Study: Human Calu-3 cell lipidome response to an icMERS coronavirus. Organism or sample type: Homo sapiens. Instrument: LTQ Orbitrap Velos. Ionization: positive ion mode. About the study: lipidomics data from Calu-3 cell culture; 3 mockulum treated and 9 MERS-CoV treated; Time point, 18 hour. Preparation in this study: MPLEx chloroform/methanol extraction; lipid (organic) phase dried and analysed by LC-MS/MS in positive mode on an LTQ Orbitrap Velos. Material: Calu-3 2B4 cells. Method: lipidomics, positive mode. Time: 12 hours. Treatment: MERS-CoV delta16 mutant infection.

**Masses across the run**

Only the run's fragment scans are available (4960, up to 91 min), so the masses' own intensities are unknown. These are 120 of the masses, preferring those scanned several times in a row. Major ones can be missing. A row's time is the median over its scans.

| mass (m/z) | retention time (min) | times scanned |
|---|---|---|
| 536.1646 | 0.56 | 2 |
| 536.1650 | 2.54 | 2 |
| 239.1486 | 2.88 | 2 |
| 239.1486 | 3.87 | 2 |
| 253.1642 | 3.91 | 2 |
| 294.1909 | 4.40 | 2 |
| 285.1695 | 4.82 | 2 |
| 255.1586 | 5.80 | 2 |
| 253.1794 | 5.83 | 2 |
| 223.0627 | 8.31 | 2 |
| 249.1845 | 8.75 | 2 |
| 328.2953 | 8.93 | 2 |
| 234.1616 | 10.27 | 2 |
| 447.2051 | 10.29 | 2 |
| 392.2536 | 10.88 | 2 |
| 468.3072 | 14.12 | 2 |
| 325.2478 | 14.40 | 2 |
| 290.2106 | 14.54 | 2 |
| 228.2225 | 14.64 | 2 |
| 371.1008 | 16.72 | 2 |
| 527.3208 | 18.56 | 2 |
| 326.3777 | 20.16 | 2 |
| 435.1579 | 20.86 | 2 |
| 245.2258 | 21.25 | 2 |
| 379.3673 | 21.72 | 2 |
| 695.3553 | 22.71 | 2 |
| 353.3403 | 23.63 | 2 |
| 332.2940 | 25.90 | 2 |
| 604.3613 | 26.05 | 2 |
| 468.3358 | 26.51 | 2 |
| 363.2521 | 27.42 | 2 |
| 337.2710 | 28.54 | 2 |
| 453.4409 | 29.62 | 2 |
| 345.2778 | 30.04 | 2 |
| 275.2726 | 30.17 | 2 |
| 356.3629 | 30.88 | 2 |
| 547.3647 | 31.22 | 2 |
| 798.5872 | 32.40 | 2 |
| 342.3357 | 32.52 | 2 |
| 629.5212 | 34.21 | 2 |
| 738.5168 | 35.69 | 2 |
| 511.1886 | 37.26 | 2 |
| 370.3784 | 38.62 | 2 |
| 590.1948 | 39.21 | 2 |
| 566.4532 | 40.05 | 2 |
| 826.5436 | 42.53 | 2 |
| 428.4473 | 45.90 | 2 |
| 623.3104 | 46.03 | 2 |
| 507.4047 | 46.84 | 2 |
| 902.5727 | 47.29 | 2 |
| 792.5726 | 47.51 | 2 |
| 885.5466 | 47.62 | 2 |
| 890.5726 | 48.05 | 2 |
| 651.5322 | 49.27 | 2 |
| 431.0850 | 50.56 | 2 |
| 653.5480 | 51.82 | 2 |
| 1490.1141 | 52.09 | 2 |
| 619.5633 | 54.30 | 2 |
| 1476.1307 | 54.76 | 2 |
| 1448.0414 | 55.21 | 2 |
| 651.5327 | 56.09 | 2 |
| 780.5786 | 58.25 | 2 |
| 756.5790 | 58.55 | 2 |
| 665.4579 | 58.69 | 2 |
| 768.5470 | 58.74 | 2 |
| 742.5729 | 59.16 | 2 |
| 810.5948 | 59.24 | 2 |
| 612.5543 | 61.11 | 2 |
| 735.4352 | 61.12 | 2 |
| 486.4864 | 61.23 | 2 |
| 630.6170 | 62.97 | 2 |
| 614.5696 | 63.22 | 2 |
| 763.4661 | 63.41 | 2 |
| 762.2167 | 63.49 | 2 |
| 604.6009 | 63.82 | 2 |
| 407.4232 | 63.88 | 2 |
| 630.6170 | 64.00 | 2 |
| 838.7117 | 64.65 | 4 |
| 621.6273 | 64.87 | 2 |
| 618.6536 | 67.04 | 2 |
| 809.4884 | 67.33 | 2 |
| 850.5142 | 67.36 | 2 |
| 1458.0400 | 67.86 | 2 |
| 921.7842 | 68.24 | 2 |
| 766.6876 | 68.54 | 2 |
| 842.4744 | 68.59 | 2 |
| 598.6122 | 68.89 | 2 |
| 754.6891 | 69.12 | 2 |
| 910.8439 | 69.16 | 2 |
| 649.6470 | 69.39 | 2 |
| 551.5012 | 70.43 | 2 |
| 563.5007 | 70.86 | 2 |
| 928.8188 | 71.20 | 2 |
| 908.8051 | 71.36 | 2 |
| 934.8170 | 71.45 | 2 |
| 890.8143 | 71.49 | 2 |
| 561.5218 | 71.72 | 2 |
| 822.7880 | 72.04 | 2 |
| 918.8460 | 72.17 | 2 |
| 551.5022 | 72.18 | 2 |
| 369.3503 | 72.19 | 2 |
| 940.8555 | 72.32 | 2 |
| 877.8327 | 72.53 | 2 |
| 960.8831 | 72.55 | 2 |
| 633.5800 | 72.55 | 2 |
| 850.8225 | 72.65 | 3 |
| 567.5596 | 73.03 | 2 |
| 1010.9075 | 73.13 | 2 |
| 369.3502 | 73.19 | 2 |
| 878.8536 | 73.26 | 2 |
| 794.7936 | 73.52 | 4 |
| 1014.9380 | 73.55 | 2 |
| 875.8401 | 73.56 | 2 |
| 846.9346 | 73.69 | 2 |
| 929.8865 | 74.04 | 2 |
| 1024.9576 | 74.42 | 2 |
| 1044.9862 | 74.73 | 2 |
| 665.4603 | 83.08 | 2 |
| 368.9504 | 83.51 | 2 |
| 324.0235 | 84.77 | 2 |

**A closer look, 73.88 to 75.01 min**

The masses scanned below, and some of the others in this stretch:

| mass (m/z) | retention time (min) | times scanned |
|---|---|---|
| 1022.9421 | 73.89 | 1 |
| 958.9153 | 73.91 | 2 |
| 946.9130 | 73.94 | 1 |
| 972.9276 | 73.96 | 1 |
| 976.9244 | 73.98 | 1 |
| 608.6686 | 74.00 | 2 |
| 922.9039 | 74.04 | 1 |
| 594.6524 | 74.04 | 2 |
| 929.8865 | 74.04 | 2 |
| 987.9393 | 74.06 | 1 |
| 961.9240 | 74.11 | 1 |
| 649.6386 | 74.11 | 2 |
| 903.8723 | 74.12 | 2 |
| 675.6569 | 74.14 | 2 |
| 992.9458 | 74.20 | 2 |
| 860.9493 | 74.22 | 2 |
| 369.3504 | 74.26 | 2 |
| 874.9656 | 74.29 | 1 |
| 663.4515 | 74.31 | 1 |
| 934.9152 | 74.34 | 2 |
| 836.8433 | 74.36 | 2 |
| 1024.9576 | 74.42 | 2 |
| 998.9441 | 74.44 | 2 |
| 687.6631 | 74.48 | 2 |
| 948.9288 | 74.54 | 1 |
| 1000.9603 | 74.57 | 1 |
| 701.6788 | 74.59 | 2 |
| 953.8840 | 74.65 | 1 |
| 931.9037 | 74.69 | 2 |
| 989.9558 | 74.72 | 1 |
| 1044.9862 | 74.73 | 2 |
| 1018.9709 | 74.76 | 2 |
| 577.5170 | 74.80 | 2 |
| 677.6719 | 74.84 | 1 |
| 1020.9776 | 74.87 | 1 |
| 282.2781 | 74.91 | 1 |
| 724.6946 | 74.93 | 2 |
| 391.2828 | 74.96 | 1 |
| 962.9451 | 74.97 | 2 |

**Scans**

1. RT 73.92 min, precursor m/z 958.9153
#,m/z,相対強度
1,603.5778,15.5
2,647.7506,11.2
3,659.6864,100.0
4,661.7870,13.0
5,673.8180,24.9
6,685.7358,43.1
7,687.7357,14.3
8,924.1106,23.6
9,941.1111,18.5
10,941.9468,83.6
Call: Ion formula probably C62H120NO5+. A better scan would help confirm this.

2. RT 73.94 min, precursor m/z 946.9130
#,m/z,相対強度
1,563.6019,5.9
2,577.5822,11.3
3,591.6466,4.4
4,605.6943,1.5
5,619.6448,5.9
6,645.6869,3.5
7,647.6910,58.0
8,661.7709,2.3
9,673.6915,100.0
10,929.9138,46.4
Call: Ion formula probably C61H120NO5+.

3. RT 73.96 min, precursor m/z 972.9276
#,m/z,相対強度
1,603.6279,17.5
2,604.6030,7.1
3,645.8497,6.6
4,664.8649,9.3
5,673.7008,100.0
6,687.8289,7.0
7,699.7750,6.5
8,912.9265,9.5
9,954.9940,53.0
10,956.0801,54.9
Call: Ion formula probably C63H122NO5+. A better scan would help confirm this.

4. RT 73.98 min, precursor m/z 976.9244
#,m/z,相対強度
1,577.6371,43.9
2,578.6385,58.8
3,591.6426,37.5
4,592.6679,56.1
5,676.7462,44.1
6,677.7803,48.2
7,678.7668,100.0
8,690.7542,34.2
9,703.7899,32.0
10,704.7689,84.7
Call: Ion formula probably C62H122NO6+.

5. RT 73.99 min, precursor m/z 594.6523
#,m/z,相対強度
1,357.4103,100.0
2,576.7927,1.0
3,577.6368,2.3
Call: Ion formula probably C40H84NO+.

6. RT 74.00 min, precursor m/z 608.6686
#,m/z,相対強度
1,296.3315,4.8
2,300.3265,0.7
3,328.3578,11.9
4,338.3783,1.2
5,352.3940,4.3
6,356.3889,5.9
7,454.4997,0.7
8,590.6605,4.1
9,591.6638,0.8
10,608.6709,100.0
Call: Ion C41H86NO+, likely [M+H]+ of C41H85NO; structure open.
Annotated peaks:
296.3315 C20H42N+
300.3265 C19H42NO+
328.3578 C21H46NO+
338.3783 C23H48N+
352.3940 C24H50N+
356.3889 C23H50NO+
454.4997 C30H64NO+
590.6605 C41H84N+ (H2O lost)
608.6709 precursor

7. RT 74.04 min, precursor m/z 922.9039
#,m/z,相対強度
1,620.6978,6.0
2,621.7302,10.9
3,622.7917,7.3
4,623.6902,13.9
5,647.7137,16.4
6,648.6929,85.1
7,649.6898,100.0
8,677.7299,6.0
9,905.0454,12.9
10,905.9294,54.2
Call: Ion formula probably C59H118NO5+. What was isolated is the M+2 isotope of that ion.

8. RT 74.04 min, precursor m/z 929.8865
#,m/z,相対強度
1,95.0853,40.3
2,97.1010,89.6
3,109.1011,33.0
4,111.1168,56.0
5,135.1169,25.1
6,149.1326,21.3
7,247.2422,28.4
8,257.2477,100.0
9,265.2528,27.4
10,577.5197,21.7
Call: Ion C61H117O5+, likely [M+H]+ of C61H116O5; structure open.
Annotated peaks:
95.0853 C7H11+
97.1010 C7H13+
109.1011 C8H13+
111.1168 C8H15+
135.1169 C10H15+
149.1326 C11H17+
247.2422 C18H31+
257.2477 C16H33O2+
265.2528 C18H33O+
577.5197 C37H69O4+

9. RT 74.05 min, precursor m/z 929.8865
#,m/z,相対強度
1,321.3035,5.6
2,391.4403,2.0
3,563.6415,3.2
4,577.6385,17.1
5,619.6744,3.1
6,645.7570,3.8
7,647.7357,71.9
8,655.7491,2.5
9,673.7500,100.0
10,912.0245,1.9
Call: Ion formula probably C61H117O5+. This ion alone may not settle the call. Much of the strong signal is not assigned to this ion.

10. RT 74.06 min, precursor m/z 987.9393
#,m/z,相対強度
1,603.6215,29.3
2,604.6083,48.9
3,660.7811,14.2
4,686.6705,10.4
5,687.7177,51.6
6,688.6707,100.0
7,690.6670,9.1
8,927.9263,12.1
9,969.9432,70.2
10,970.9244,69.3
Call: Ion formula probably C63H123N2O5+.

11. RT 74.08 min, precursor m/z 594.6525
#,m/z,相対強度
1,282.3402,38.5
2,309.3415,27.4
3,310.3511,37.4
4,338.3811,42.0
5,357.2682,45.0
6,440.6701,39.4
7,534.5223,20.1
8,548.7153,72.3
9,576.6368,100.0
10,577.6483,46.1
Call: Ion formula C40H84NO+; adduct and structure open. A better scan would help confirm this.

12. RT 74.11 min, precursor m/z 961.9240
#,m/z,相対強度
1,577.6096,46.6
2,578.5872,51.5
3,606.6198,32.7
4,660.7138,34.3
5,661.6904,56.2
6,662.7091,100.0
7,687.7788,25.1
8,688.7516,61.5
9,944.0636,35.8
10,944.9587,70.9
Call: Ion formula probably C61H121N2O5+. This ion alone may not settle the call.

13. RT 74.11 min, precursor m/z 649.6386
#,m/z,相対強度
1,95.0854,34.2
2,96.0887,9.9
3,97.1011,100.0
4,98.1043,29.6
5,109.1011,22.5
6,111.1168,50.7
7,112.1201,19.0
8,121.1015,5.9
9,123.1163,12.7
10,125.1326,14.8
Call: Low-mass fragments fit 125.1326 C9H17+, 123.1163 C9H15+, 121.1015 C9H13+, 111.1168 C8H15+, 109.1011 C8H13+, 97.1011 C7H13+, 95.0854 C7H11+. Formula candidates: C45H81N2+, score 0.15.

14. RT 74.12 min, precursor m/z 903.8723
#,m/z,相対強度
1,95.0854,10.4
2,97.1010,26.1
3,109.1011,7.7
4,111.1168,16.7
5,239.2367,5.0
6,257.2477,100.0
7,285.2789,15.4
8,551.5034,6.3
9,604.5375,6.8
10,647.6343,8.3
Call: Ion formula probably C59H115O5+.
Annotated peaks:
95.0854 C7H11+
97.1010 C7H13+
109.1011 C8H13+
111.1168 C8H15+
239.2367 C16H31O+
257.2477 C16H33O2+
285.2789 C18H37O2+
551.5034 C35H67O4+
647.6343 C43H83O3+

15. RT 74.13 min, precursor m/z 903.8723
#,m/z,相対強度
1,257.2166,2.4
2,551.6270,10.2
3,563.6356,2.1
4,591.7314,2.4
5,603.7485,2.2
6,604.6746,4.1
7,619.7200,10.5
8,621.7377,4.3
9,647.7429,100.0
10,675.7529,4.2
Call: Ion formula probably C59H115O5+.
Annotated peaks:
647.7429 C46H95+

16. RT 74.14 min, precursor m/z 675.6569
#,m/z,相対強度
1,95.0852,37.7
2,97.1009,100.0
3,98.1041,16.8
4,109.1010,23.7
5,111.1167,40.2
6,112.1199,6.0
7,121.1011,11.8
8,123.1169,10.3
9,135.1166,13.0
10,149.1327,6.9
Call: Low-mass fragments fit 149.1327 C11H17+, 135.1166 C10H15+, 123.1169 C9H15+, 121.1011 C9H13+, 111.1167 C8H15+, 109.1010 C8H13+, 97.1009 C7H13+, 95.0852 C7H11+.

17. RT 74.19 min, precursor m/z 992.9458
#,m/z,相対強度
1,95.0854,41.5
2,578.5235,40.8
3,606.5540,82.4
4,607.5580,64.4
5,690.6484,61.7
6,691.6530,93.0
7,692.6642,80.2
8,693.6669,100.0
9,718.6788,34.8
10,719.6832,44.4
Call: Ion formula probably C63H124NO6+. What was isolated is the M+2 isotope of that ion.

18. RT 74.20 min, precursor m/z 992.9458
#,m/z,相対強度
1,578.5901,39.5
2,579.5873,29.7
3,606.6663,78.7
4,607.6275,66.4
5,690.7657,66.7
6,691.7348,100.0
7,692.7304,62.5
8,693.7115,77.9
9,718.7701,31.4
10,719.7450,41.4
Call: Ion formula probably C63H124NO6+. What was isolated is the M+2 isotope of that ion.

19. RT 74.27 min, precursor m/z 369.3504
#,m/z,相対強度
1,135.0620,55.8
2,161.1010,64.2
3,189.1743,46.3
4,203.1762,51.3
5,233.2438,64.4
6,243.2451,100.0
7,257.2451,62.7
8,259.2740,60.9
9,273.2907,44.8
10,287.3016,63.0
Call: Ion formula C27H45+; adduct and structure open. A better scan would help confirm this. Much of the strong signal is not assigned to this ion.

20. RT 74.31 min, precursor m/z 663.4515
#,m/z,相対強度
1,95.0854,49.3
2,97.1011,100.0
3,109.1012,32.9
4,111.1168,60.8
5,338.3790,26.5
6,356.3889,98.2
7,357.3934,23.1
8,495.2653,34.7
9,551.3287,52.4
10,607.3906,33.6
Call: Ion formula probably C42H64O4P+.
Annotated peaks:
95.0854 C7H11+
97.1011 C7H13+
109.1012 C8H13+
111.1168 C8H15+
495.2653 C30H40O4P+
551.3287 C34H48O4P+
607.3906 C38H56O4P+ (C4H8 lost)
Structure candidates for C42H63O4P [M+H]+, most likely first:
Tris(2,4-di-tert-butylphenyl)phosphate, CC(C)(C)c1ccc(OP(=O)(Oc2ccc(C(C)(C)C)cc2C(C)(C)C)Oc2ccc(C(C)(C)C)cc2C(C)(C)C)c(C(C)(C)C)c1 0.21
none of these 0.79

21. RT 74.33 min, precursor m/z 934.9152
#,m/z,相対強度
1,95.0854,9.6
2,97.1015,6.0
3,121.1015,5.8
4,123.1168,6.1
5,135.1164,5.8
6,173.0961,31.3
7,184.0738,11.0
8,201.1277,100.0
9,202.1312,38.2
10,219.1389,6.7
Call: Ion formula probably C60H120NO5+.
Annotated peaks:
95.0854 C7H11+
97.1015 C7H13+
121.1015 C9H13+
123.1168 C9H15+
135.1164 C10H15+
173.0961 C12H13O+
201.1277 C14H17O+
219.1389 C14H19O2+

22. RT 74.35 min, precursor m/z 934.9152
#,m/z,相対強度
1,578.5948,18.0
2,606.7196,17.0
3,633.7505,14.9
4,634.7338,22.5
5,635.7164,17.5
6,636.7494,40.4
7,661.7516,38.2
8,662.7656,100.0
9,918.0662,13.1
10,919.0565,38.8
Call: Ion formula probably C60H120NO5+. A better scan would help confirm this.

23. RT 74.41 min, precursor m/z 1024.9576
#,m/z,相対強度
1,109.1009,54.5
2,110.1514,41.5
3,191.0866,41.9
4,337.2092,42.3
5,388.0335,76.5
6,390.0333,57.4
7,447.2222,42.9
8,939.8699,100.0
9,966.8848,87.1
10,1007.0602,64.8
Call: Ion formula probably C67H126NO5+. A better scan would help confirm this.

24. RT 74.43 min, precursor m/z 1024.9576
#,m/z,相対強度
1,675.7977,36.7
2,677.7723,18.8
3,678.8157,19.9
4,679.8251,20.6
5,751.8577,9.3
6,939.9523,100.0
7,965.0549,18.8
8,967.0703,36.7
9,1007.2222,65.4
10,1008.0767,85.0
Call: Ion formula probably C67H126NO5+. A better scan would help confirm this.

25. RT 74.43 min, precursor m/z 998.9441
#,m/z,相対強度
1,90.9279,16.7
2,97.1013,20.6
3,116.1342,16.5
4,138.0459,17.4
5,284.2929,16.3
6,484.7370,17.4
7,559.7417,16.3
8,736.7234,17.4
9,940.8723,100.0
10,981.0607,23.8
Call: Ion formula probably C65H124NO5+.

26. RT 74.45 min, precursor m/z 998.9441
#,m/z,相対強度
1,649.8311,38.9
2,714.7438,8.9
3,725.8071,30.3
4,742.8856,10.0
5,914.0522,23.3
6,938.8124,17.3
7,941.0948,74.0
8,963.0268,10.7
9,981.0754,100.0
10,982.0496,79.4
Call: Ion formula C65H124NO5+; adduct and structure open. A better scan would help confirm this.

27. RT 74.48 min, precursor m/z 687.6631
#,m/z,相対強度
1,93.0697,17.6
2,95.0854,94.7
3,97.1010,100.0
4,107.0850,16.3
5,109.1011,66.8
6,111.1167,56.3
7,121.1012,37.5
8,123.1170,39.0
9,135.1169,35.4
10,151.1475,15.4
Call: Formula candidates: C46H87O3+, score 0.85. The first would be C46H86O3 as [M+H]+. Assuming C46H87O3+: fragments: 151.1475 C11H19+, 135.1169 C10H15+, 123.1170 C9H15+, 121.1012 C9H13+, 111.1167 C8H15+, 109.1011 C8H13+, 107.0850 C8H11+, 97.1010 C7H13+, 95.0854 C7H11+, 93.0697 C7H9+.

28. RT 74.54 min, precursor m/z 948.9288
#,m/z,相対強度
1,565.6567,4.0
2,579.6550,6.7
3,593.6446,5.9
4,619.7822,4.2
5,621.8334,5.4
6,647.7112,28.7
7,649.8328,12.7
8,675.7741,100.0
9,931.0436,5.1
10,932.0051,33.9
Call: Ion formula probably C61H122NO5+.
Annotated peaks:
675.7741 C48H99+

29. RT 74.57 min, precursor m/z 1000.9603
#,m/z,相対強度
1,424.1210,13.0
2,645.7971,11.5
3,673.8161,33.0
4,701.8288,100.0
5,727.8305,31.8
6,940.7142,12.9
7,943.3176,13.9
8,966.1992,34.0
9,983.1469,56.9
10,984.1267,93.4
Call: Ion formula probably C65H126NO5+. A better scan would help confirm this.

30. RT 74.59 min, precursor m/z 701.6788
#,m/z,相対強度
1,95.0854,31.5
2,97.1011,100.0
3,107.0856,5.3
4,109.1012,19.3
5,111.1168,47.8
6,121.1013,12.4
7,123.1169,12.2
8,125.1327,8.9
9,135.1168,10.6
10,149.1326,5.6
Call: Formula candidates: C47H89O3+, score 0.89. The first would be C47H88O3 as [M+H]+. Assuming C47H89O3+: fragment formulas: 149.1326 C11H17+, 135.1168 C10H15+, 125.1327 C9H17+, 123.1169 C9H15+, 121.1013 C9H13+, 111.1168 C8H15+, 109.1012 C8H13+, 107.0856 C8H11+, 97.1011 C7H13+, 95.0854 C7H11+.

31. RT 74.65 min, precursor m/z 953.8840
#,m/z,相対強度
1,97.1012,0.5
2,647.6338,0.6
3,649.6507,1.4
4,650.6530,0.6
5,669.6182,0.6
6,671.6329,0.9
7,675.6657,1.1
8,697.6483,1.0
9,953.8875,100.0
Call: Ion formula probably C61H118NaO5+.
Annotated peaks:
97.1012 C7H13+
649.6507 C43H85O3+
669.6182 C43H82NaO3+
697.6483 C45H86NaO3+
953.8875 precursor

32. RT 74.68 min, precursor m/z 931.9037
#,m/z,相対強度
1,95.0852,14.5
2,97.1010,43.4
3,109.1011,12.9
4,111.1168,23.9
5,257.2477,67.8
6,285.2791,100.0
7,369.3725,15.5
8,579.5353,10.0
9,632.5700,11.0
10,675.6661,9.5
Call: Ion formula probably C61H119O5+.
Annotated peaks:
95.0852 C7H11+
97.1010 C7H13+
109.1011 C8H13+
111.1168 C8H15+
257.2477 C16H33O2+
285.2791 C18H37O2+
369.3725 C24H49O2+
579.5353 C37H71O4+
675.6661 C45H87O3+

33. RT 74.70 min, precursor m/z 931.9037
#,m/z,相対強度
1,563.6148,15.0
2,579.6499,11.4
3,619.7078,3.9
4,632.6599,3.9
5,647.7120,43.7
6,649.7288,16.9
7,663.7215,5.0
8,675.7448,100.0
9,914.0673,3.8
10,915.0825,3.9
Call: Ion formula probably C61H119O5+. A better scan would help confirm this. Much of the strong signal is not assigned to this ion.

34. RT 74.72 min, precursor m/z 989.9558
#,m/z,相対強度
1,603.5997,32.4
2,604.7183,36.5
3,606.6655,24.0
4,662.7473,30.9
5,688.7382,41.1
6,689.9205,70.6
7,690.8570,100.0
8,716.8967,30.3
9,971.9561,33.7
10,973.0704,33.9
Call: Ion formula probably C63H125N2O5+. This ion alone may not settle the call.

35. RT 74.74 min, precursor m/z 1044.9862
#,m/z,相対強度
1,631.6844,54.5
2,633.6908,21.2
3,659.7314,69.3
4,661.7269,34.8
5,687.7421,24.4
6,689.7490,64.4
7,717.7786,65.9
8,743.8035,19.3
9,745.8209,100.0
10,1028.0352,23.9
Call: Ion formula probably C67H130NO6+.

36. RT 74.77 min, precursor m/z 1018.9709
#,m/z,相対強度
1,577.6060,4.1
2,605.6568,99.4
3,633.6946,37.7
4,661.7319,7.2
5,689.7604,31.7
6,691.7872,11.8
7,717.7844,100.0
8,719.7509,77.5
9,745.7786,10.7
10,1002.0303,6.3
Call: Ion formula probably C65H128NO6+. Likely class: Glycerolipids.
Annotated peaks:
717.7844 C50H101O+
745.7786 C51H101O2+

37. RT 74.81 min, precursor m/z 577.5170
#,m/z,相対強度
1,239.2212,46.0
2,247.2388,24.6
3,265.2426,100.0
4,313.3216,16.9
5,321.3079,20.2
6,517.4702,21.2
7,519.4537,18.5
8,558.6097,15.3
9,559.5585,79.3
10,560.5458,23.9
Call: Ion formula C37H69O4+; adduct and structure open. A better scan would help confirm this. Much of the strong signal is not assigned to this ion.

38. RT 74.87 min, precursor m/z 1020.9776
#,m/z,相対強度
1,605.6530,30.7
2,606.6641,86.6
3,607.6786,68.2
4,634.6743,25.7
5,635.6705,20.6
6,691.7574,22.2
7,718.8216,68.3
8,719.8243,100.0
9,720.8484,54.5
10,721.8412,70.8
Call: Ion formula probably C65H128NO6+. What was isolated is the M+2 isotope of that ion.

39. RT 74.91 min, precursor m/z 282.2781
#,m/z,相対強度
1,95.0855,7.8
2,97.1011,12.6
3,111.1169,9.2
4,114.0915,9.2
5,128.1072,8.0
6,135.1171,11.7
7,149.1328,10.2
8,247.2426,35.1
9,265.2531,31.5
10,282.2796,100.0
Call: Tentatively the lipid FA 18:1 amide (C18H35NO, [M+H]+).
Annotated peaks:
95.0855 C7H11+
97.1011 C7H13+
111.1169 C8H15+
114.0915 C6H12NO+
128.1072 C7H14NO+
135.1171 C10H15+
149.1328 C11H17+
247.2426 C18H31+ (H2O + NH3 lost)
265.2531 C18H33O+ (NH3 lost)
282.2796 precursor

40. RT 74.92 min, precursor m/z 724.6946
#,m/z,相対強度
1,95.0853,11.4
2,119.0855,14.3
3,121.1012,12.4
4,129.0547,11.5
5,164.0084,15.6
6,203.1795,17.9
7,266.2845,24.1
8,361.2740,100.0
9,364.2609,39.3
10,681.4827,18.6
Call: Ion formula probably C49H90NO2+. A better scan would help confirm this.

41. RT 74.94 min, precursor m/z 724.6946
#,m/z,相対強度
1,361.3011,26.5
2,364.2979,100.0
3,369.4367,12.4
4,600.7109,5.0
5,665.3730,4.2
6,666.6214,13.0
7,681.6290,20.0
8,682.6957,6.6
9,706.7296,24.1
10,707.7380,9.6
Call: Ion formula probably C49H90NO2+. A better scan would help confirm this.

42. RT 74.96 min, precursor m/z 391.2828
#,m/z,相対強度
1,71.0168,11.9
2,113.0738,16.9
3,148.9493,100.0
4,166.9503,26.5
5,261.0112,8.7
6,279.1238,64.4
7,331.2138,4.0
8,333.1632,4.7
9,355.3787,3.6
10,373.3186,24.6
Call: Ion formula probably C24H39O4+. A better scan would help confirm this. Much of the strong signal is not assigned to this ion.

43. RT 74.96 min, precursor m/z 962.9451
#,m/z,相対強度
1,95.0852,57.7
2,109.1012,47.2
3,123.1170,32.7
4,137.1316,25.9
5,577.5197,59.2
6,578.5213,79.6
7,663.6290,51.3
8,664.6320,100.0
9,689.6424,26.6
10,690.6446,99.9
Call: Ion formula probably C62H124NO5+. A better scan would help confirm this.

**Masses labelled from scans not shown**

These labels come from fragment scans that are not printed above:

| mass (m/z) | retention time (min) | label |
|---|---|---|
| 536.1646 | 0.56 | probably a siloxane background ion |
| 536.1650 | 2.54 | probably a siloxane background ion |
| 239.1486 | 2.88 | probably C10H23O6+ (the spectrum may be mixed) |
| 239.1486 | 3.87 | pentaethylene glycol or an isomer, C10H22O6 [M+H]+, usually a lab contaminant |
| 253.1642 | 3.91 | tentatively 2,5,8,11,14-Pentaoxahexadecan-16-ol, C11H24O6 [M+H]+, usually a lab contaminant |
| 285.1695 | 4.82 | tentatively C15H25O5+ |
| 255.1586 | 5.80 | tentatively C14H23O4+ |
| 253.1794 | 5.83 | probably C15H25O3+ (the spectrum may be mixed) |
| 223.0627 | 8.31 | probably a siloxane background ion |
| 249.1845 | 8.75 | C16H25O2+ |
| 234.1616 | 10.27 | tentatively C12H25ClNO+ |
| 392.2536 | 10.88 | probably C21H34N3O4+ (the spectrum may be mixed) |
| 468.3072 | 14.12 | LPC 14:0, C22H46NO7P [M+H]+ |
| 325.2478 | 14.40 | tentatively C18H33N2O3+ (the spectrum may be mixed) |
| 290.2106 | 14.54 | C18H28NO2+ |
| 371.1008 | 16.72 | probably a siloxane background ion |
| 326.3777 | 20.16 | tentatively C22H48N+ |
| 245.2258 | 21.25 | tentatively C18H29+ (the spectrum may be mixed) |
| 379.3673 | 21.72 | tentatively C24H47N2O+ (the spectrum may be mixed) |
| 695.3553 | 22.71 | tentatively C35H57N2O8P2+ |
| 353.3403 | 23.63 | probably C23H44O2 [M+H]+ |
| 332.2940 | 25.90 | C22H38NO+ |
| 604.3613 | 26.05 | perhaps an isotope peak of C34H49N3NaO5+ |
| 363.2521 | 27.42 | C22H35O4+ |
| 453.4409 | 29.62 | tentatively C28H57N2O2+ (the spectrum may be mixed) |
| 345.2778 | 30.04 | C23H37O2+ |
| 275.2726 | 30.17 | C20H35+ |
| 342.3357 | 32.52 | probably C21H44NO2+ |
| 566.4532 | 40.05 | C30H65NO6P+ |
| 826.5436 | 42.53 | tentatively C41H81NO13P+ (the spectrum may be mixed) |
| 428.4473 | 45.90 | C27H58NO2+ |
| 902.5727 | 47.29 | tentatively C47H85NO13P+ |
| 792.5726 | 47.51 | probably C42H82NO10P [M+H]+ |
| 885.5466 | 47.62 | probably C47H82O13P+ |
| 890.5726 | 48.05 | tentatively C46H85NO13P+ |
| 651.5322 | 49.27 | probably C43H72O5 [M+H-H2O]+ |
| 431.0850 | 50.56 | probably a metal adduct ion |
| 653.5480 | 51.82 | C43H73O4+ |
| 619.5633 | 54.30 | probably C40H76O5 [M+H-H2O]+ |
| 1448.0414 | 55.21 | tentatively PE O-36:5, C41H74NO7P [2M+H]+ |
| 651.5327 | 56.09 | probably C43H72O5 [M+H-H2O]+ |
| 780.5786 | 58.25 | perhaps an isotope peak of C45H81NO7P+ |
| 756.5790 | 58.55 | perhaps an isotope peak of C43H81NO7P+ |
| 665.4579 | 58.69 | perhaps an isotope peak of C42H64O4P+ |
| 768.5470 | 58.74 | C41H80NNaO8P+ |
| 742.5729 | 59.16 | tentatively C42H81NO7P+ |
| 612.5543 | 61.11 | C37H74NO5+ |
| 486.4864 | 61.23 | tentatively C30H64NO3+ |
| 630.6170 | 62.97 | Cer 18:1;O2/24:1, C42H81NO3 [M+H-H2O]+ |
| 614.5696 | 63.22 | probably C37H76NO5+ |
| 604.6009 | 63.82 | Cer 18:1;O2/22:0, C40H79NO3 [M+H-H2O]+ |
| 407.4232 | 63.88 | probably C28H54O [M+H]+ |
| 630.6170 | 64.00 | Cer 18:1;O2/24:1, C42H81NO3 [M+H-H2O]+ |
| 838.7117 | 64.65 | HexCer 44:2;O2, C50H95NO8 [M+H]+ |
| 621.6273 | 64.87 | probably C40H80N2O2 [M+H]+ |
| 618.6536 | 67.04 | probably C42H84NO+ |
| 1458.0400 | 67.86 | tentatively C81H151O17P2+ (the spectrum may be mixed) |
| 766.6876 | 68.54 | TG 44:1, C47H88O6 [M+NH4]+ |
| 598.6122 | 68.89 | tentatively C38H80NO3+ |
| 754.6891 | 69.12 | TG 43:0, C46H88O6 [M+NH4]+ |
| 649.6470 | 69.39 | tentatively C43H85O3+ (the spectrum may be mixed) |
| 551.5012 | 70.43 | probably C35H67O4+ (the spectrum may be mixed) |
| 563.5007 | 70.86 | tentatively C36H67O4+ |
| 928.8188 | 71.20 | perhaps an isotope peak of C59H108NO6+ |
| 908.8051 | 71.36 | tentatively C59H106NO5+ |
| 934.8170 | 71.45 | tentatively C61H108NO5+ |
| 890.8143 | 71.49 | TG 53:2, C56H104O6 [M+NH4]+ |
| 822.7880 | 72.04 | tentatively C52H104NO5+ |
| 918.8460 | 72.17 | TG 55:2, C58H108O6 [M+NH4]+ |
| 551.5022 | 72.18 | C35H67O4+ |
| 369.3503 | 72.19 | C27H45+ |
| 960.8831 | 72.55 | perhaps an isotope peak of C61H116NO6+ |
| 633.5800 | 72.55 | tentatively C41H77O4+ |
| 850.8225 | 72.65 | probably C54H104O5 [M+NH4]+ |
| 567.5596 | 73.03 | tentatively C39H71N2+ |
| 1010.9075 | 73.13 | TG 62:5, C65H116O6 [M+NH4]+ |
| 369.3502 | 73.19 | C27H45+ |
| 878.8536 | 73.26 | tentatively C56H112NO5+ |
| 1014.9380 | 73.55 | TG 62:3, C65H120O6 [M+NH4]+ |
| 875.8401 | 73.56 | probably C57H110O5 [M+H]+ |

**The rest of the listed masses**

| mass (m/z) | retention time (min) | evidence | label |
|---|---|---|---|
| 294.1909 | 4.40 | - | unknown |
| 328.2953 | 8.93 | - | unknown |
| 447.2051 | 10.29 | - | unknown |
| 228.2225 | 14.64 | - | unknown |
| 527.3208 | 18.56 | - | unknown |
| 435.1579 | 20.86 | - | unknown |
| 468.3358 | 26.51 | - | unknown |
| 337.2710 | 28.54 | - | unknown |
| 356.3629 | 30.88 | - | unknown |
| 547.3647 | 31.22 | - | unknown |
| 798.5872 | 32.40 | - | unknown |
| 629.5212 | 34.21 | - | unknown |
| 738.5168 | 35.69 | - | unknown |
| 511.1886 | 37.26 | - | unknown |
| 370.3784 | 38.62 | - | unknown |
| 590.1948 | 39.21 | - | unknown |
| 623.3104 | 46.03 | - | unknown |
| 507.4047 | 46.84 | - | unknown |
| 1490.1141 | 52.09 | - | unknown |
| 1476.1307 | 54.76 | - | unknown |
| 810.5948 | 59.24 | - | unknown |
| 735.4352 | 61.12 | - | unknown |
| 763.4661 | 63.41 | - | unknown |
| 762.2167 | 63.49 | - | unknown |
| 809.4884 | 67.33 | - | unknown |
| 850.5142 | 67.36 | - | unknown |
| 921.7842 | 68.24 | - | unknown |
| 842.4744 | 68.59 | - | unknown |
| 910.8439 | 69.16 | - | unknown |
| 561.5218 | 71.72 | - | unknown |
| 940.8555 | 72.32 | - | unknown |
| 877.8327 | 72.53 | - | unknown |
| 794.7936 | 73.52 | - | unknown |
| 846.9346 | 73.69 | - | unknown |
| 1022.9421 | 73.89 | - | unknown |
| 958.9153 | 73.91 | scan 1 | tentatively C62H120NO5+ |
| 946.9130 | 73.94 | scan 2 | tentatively C61H120NO5+ |
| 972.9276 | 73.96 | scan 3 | tentatively C63H122NO5+ |
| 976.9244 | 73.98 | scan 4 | tentatively C62H122NO6+ |
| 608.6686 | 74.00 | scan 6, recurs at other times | probably C41H85NO [M+H]+ (perhaps background, or a peak's tail) |
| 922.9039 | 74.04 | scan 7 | perhaps an isotope peak of C59H118NO5+ |
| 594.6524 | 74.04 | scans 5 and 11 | tentatively C40H84NO+ |
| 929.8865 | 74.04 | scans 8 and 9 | probably C61H116O5 [M+H]+ |
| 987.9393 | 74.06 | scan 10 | tentatively C63H123N2O5+ |
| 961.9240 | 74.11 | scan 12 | tentatively C61H121N2O5+ |
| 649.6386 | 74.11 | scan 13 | unknown |
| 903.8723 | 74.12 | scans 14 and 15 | tentatively C59H115O5+ |
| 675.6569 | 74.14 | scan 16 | unknown |
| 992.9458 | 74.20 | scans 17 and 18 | perhaps an isotope peak of C63H124NO6+ |
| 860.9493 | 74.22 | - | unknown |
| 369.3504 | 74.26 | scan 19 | probably C27H45+ (the spectrum may be mixed) |
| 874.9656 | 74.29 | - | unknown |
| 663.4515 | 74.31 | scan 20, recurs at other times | tentatively C42H64O4P+ (perhaps background, or a peak's tail) |
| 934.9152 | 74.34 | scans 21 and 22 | tentatively C60H120NO5+ |
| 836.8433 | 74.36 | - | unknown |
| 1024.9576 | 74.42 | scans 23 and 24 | tentatively C67H126NO5+ |
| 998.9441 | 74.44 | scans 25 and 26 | tentatively C65H124NO5+ |
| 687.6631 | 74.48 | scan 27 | unknown |
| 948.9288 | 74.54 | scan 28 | tentatively C61H122NO5+ |
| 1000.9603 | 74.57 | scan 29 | tentatively C65H126NO5+ |
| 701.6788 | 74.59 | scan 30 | unknown |
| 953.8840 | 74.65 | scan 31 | tentatively C61H118NaO5+ |
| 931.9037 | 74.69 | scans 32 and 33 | tentatively C61H119O5+ |
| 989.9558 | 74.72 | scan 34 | tentatively C63H125N2O5+ |
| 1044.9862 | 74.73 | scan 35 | tentatively C67H130NO6+ |
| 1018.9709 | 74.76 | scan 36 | tentatively C65H128NO6+ |
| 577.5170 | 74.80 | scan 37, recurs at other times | probably C37H69O4+ (the spectrum may be mixed) (perhaps background, or a peak's tail) |
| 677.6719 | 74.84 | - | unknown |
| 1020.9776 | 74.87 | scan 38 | perhaps an isotope peak of C65H128NO6+ |
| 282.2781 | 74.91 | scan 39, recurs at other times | tentatively FA 18:1 amide, C18H35NO [M+H]+, usually a lab contaminant (perhaps background, or a peak's tail) |
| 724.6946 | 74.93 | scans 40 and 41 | tentatively C49H90NO2+ |
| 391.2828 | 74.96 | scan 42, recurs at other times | tentatively C24H39O4+ (the spectrum may be mixed) (perhaps background, or a peak's tail) |
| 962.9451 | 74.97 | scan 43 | tentatively C62H124NO5+ |
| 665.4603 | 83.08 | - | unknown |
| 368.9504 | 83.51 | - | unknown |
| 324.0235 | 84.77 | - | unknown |